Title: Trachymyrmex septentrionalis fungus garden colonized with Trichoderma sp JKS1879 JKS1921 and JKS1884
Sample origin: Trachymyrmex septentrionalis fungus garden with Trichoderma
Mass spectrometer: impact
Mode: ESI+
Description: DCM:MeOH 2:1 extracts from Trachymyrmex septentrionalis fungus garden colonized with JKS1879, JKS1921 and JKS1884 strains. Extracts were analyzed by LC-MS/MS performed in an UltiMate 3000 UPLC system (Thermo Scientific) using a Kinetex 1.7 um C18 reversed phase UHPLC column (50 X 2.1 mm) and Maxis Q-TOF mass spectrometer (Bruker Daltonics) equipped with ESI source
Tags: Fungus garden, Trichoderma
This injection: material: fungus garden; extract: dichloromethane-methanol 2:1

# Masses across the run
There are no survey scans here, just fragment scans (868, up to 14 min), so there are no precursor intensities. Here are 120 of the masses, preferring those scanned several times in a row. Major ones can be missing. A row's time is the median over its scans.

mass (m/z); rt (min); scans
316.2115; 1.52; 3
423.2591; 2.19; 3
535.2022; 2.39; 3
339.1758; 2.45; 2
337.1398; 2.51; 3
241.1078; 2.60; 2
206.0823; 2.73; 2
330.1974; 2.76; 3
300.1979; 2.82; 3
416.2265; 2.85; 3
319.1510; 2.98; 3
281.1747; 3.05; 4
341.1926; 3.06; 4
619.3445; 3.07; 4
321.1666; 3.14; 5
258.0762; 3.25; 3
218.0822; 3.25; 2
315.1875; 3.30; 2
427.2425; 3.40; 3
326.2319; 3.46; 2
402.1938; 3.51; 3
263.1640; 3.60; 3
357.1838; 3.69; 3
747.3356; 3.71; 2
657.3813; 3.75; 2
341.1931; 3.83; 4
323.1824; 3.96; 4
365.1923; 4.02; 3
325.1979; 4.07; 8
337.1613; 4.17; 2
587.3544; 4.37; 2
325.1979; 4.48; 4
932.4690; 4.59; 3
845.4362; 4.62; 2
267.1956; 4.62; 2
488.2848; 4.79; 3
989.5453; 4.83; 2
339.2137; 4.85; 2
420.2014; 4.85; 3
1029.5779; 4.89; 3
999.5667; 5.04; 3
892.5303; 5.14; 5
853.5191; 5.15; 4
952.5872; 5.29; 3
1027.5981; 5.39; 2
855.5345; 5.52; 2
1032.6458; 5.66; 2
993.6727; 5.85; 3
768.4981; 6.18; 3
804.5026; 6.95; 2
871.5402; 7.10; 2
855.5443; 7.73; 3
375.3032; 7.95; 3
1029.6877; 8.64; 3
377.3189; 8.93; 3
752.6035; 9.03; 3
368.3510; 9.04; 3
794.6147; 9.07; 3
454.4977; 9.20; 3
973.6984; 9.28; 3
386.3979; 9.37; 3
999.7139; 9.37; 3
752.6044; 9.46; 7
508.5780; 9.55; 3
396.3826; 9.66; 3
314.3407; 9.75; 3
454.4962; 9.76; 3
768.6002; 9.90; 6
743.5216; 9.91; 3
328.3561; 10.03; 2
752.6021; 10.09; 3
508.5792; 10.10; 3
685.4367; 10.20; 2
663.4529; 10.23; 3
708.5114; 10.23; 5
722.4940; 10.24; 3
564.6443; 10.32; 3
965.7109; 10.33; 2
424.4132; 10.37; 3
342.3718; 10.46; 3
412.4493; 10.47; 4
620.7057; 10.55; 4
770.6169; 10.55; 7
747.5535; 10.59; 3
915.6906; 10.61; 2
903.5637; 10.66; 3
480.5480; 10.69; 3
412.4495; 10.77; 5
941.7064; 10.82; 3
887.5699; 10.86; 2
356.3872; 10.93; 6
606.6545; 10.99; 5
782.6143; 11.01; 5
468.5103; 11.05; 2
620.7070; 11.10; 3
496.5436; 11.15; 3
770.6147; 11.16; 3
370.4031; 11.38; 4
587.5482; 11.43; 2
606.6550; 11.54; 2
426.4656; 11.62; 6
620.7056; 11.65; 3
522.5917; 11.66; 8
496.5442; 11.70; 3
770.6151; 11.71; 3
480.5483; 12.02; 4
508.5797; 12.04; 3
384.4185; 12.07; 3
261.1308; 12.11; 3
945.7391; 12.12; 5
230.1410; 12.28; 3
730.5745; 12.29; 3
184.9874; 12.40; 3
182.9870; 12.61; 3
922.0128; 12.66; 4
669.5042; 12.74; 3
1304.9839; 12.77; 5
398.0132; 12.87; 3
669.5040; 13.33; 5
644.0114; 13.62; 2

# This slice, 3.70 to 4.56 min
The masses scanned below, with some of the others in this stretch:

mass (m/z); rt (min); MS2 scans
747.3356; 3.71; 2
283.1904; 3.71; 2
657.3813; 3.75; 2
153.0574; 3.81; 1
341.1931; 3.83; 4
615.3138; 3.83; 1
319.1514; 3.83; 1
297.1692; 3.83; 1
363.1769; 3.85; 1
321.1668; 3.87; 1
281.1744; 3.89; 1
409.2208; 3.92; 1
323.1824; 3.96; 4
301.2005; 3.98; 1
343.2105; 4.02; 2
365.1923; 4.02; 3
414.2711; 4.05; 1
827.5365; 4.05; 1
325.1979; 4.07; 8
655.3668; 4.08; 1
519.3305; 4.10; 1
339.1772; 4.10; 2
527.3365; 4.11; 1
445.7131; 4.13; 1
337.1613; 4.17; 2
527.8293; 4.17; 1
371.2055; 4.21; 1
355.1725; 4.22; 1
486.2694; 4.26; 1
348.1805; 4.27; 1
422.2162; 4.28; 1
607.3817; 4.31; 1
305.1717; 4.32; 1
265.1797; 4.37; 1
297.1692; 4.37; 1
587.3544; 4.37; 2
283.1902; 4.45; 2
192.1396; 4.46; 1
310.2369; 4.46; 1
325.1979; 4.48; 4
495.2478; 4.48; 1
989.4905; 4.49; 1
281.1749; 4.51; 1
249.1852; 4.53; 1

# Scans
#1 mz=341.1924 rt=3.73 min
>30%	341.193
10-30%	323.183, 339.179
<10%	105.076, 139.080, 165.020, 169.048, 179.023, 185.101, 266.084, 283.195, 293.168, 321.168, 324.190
Ion C16H30NaO6+, likely [M+Na]+ of C16H30O6; structure open.

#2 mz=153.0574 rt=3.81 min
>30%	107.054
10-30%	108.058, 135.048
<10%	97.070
Neutral losses: H2O to 135.048, CH2O2 to 107.054. Tentative formulas, best first: C5H13O3S+, score 0.75. If right, neutral C5H12O3S, [M+H]+. Under C5H13O3S+: fragment formulas: 135.048 C5H11O2S+, 107.054 C4H11OS+.

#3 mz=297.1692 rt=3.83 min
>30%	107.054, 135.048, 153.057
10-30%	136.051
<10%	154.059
Best ion formula, uncertain: C16H25O5+. Much of the strong signal is not assigned to this ion.

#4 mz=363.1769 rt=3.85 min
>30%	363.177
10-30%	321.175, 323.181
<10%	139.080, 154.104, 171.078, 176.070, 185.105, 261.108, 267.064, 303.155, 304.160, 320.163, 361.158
Appears at about the same time as scan 1, and together they fit one molecule, C16H30O6, as [M+Na]+ there and [M+2Na-H]+ here. Going by this scan only: Best ion formula, uncertain: C18H28NaO6+.

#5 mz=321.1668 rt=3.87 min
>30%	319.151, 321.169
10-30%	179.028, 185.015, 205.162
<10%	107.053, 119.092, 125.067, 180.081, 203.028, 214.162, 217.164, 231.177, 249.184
Composition C16H26NaO5+; not identified further. This ion alone may not settle the call.

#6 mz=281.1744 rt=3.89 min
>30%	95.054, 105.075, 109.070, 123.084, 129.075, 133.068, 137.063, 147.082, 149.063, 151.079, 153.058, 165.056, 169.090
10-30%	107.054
Composition C16H25O4+; not identified further. Much of the strong signal is not assigned to this ion.

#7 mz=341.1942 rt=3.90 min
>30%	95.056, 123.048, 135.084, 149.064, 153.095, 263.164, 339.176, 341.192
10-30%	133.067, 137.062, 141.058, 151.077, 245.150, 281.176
Neutral losses: C2H4O2 to 281.176.

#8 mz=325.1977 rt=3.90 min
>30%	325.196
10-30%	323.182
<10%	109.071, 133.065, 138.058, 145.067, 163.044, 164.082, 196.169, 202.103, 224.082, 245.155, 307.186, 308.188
Unknown.

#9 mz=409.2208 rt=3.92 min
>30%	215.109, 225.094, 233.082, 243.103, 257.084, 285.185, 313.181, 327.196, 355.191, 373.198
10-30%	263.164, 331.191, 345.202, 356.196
Best ion formula, uncertain: C22H33O7+. Estimated probability 0.54.
Fragment ions: 215.109 C14H15O2+; 233.082 C13H13O4+; 263.164 C16H23O3+; 285.185 C19H25O2+; 313.181 C20H25O3+; 327.196 C21H27O3+; 331.191 C20H27O4+ (C2H6O3 lost); 355.191 C22H27O4+ (3 H2O lost)

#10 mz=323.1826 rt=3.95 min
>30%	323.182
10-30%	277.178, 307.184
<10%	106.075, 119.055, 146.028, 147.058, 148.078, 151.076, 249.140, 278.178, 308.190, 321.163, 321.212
Composition C16H28NaO5+; not identified further. This ion alone may not settle the call.

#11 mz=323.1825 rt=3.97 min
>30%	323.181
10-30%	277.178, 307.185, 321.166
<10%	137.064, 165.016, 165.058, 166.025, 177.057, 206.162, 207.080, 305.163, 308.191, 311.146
Neutral losses: CH2O2 to 277.178. Small ions: 166.025 C6H4N3O3+.

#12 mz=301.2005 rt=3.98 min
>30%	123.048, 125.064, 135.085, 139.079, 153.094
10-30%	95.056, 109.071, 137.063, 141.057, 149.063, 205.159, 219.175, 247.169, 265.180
Ion C16H29O5+, likely [M+H]+ of C16H28O5; structure open. Much of the strong signal is not assigned to this ion.

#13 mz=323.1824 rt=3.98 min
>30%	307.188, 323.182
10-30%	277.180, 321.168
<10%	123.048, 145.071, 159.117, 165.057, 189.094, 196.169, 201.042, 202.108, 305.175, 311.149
Comes out with scan 12, and the two masses fit one molecule, C16H28O5, as [M+H]+ there and [M+Na]+ here. Going by this scan only: Neutral losses: H2O to 305.175, CH2O2 to 277.180. Small ions: 159.117 C12H15+.

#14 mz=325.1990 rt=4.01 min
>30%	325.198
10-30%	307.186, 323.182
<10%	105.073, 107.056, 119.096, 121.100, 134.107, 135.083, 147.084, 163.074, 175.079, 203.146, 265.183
Unknown.

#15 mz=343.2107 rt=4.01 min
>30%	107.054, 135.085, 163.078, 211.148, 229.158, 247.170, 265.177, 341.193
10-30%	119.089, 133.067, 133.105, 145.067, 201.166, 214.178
Best ion formula, uncertain: C18H31O6+. Much of the strong signal is not assigned to this ion.

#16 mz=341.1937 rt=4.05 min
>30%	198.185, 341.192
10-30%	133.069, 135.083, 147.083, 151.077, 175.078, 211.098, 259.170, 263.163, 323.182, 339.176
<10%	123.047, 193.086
No annotation.

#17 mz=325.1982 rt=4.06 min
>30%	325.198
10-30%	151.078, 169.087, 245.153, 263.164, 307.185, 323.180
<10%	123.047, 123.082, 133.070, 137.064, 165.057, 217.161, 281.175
Small ions: 123.082 C8H11O+.

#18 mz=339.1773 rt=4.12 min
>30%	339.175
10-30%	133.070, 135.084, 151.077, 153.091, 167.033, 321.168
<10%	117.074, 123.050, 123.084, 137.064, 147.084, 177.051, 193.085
Neutral losses: H2O to 321.168.

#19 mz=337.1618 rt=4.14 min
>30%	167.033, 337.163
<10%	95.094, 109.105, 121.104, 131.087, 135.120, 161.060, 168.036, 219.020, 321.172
Best ion formula, uncertain: C16H26NaO6+. Estimated probability 0.57.
Fragment ions: 131.087 C10H11+; 161.060 C10H9O2+; 167.033 C6H8NaO4+; 337.163 C16H26NaO6+ (precursor)

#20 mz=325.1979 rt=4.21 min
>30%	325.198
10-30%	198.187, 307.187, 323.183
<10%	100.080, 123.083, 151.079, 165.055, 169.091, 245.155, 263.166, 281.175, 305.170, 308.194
No confident match or formula.

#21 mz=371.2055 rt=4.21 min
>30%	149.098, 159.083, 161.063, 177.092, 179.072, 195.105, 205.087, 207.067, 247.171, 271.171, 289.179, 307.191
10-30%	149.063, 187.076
Ion C19H31O7+, likely [M+H]+ of C19H30O7; structure open.

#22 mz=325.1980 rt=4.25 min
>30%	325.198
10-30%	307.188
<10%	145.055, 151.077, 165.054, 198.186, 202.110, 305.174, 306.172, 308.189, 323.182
Small ions: 151.077 C9H11O2+.

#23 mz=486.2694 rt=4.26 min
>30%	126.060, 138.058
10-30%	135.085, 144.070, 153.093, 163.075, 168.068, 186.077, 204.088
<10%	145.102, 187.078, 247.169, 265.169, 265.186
Composition C24H40NO9+; not identified further. Much of the strong signal is not assigned to this ion.

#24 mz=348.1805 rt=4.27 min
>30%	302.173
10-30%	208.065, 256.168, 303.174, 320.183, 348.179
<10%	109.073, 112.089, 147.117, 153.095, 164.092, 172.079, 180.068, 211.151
Best ion formula, uncertain: C19H26NO5+.

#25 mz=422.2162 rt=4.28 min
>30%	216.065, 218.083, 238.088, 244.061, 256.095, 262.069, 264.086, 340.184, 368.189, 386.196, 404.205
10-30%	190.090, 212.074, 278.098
Neutral losses: 2 H2O to 386.196, 3 H2O to 368.189.

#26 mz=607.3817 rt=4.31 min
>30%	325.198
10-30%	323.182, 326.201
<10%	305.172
Tentative formulas, best first: C32H56NaO9+, score 0.10.

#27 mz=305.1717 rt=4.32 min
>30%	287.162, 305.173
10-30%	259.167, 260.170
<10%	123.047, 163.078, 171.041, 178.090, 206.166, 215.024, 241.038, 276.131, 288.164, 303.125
Best ion formula, uncertain: C16H26NaO4+. Estimated probability 0.54.
Fragment ions: 259.167 C15H24NaO2+ (CH2O2 lost); 287.162 C16H24NaO3+ (H2O lost); 305.173 C16H26NaO4+ (precursor)

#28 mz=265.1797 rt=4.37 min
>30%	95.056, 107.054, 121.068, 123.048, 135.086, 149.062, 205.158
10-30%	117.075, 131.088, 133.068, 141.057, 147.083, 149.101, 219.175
Composition C16H25O3+; not identified further. Much of the strong signal is not assigned to this ion.

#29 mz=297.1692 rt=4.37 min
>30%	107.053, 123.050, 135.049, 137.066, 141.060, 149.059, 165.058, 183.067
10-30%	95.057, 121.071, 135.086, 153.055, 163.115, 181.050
Ion C16H25O5+, likely [M+H]+ of C16H24O5; structure open. Much of the strong signal is not assigned to this ion.

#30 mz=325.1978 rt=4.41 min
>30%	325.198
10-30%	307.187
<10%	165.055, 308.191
Best ion formula, uncertain: C16H30NaO5+. This scan alone may not settle the call.

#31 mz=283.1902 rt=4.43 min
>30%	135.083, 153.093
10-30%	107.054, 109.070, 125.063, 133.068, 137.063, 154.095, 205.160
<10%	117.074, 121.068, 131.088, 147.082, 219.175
Composition C16H27O4+; not identified further. Much of the strong signal is not assigned to this ion.

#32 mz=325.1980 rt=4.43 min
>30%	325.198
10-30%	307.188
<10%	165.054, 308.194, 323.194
Best ion formula, uncertain: C16H30NaO5+. This scan alone may not settle the call. Estimated probability 0.69.
Fragment ions: 165.054 C7H10NaO3+; 307.188 C16H28NaO4+ (H2O lost)

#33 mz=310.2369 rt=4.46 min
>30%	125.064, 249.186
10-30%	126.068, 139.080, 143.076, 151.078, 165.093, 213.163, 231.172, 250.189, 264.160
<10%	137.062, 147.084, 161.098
Best ion formula, uncertain: C18H32NO3+. Much of the strong signal is not assigned to this ion.

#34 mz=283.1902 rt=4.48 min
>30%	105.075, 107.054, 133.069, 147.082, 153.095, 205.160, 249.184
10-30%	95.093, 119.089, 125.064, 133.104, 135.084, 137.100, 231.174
Best ion formula, uncertain: C16H27O4+. Much of the strong signal is not assigned to this ion.

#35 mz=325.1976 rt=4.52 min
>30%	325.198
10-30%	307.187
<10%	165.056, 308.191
Best ion formula, uncertain: C16H30NaO5+. This scan alone may not settle the call. Estimated probability 0.71.
Fragment ions: 307.187 C16H28NaO4+ (H2O lost); 325.198 C16H30NaO5+ (precursor)

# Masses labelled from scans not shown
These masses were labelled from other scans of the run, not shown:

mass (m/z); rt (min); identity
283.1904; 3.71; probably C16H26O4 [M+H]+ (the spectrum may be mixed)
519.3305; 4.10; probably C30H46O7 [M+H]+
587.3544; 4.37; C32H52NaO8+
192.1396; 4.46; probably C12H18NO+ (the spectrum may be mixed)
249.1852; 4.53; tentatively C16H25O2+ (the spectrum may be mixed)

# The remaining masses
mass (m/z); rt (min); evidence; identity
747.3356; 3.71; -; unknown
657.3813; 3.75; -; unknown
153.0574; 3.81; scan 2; unknown
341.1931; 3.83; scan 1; probably C16H30O6 [M+Na]+
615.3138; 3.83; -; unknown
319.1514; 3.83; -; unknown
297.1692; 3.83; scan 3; tentatively C16H25O5+ (the spectrum may be mixed)
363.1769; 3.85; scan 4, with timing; tentatively C18H28NaO6+, though it may just be [M+2Na-H]+ of the molecule that gives 341.1931 (C16H30O6)
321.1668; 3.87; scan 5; probably C16H26NaO5+
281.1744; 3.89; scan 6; probably C16H25O4+ (the spectrum may be mixed)
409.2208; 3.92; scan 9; tentatively C22H33O7+
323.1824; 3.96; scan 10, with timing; probably [M+Na]+ of the molecule that gives 301.2005 (C16H28O5)
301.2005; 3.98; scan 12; probably C16H28O5 [M+H]+ (the spectrum may be mixed)
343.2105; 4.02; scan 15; tentatively C18H31O6+ (the spectrum may be mixed)
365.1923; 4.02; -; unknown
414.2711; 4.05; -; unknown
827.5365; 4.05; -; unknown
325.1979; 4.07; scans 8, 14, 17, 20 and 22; unknown
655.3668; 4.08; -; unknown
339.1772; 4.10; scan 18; unknown
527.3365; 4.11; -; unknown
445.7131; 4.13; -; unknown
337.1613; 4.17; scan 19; tentatively C16H26NaO6+
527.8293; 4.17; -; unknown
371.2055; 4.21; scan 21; probably C19H30O7 [M+H]+
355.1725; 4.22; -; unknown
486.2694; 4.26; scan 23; probably C24H40NO9+ (the spectrum may be mixed)
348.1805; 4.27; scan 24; tentatively C19H26NO5+
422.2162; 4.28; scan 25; unknown
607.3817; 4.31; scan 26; unknown
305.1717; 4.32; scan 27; tentatively C16H26NaO4+
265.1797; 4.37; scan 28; probably C16H25O3+ (the spectrum may be mixed)
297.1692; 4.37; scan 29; probably C16H24O5 [M+H]+ (the spectrum may be mixed)
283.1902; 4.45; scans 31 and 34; probably C16H27O4+ (the spectrum may be mixed)
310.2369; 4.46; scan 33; tentatively C18H32NO3+ (the spectrum may be mixed)
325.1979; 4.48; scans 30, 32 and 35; tentatively C16H30NaO5+
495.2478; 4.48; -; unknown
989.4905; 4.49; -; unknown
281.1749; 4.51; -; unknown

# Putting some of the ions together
- At 3.98 min, 2 masses probably come from one molecule, C16H28O5: 301.2005 [M+H]+ and 323.1824 [M+Na]+.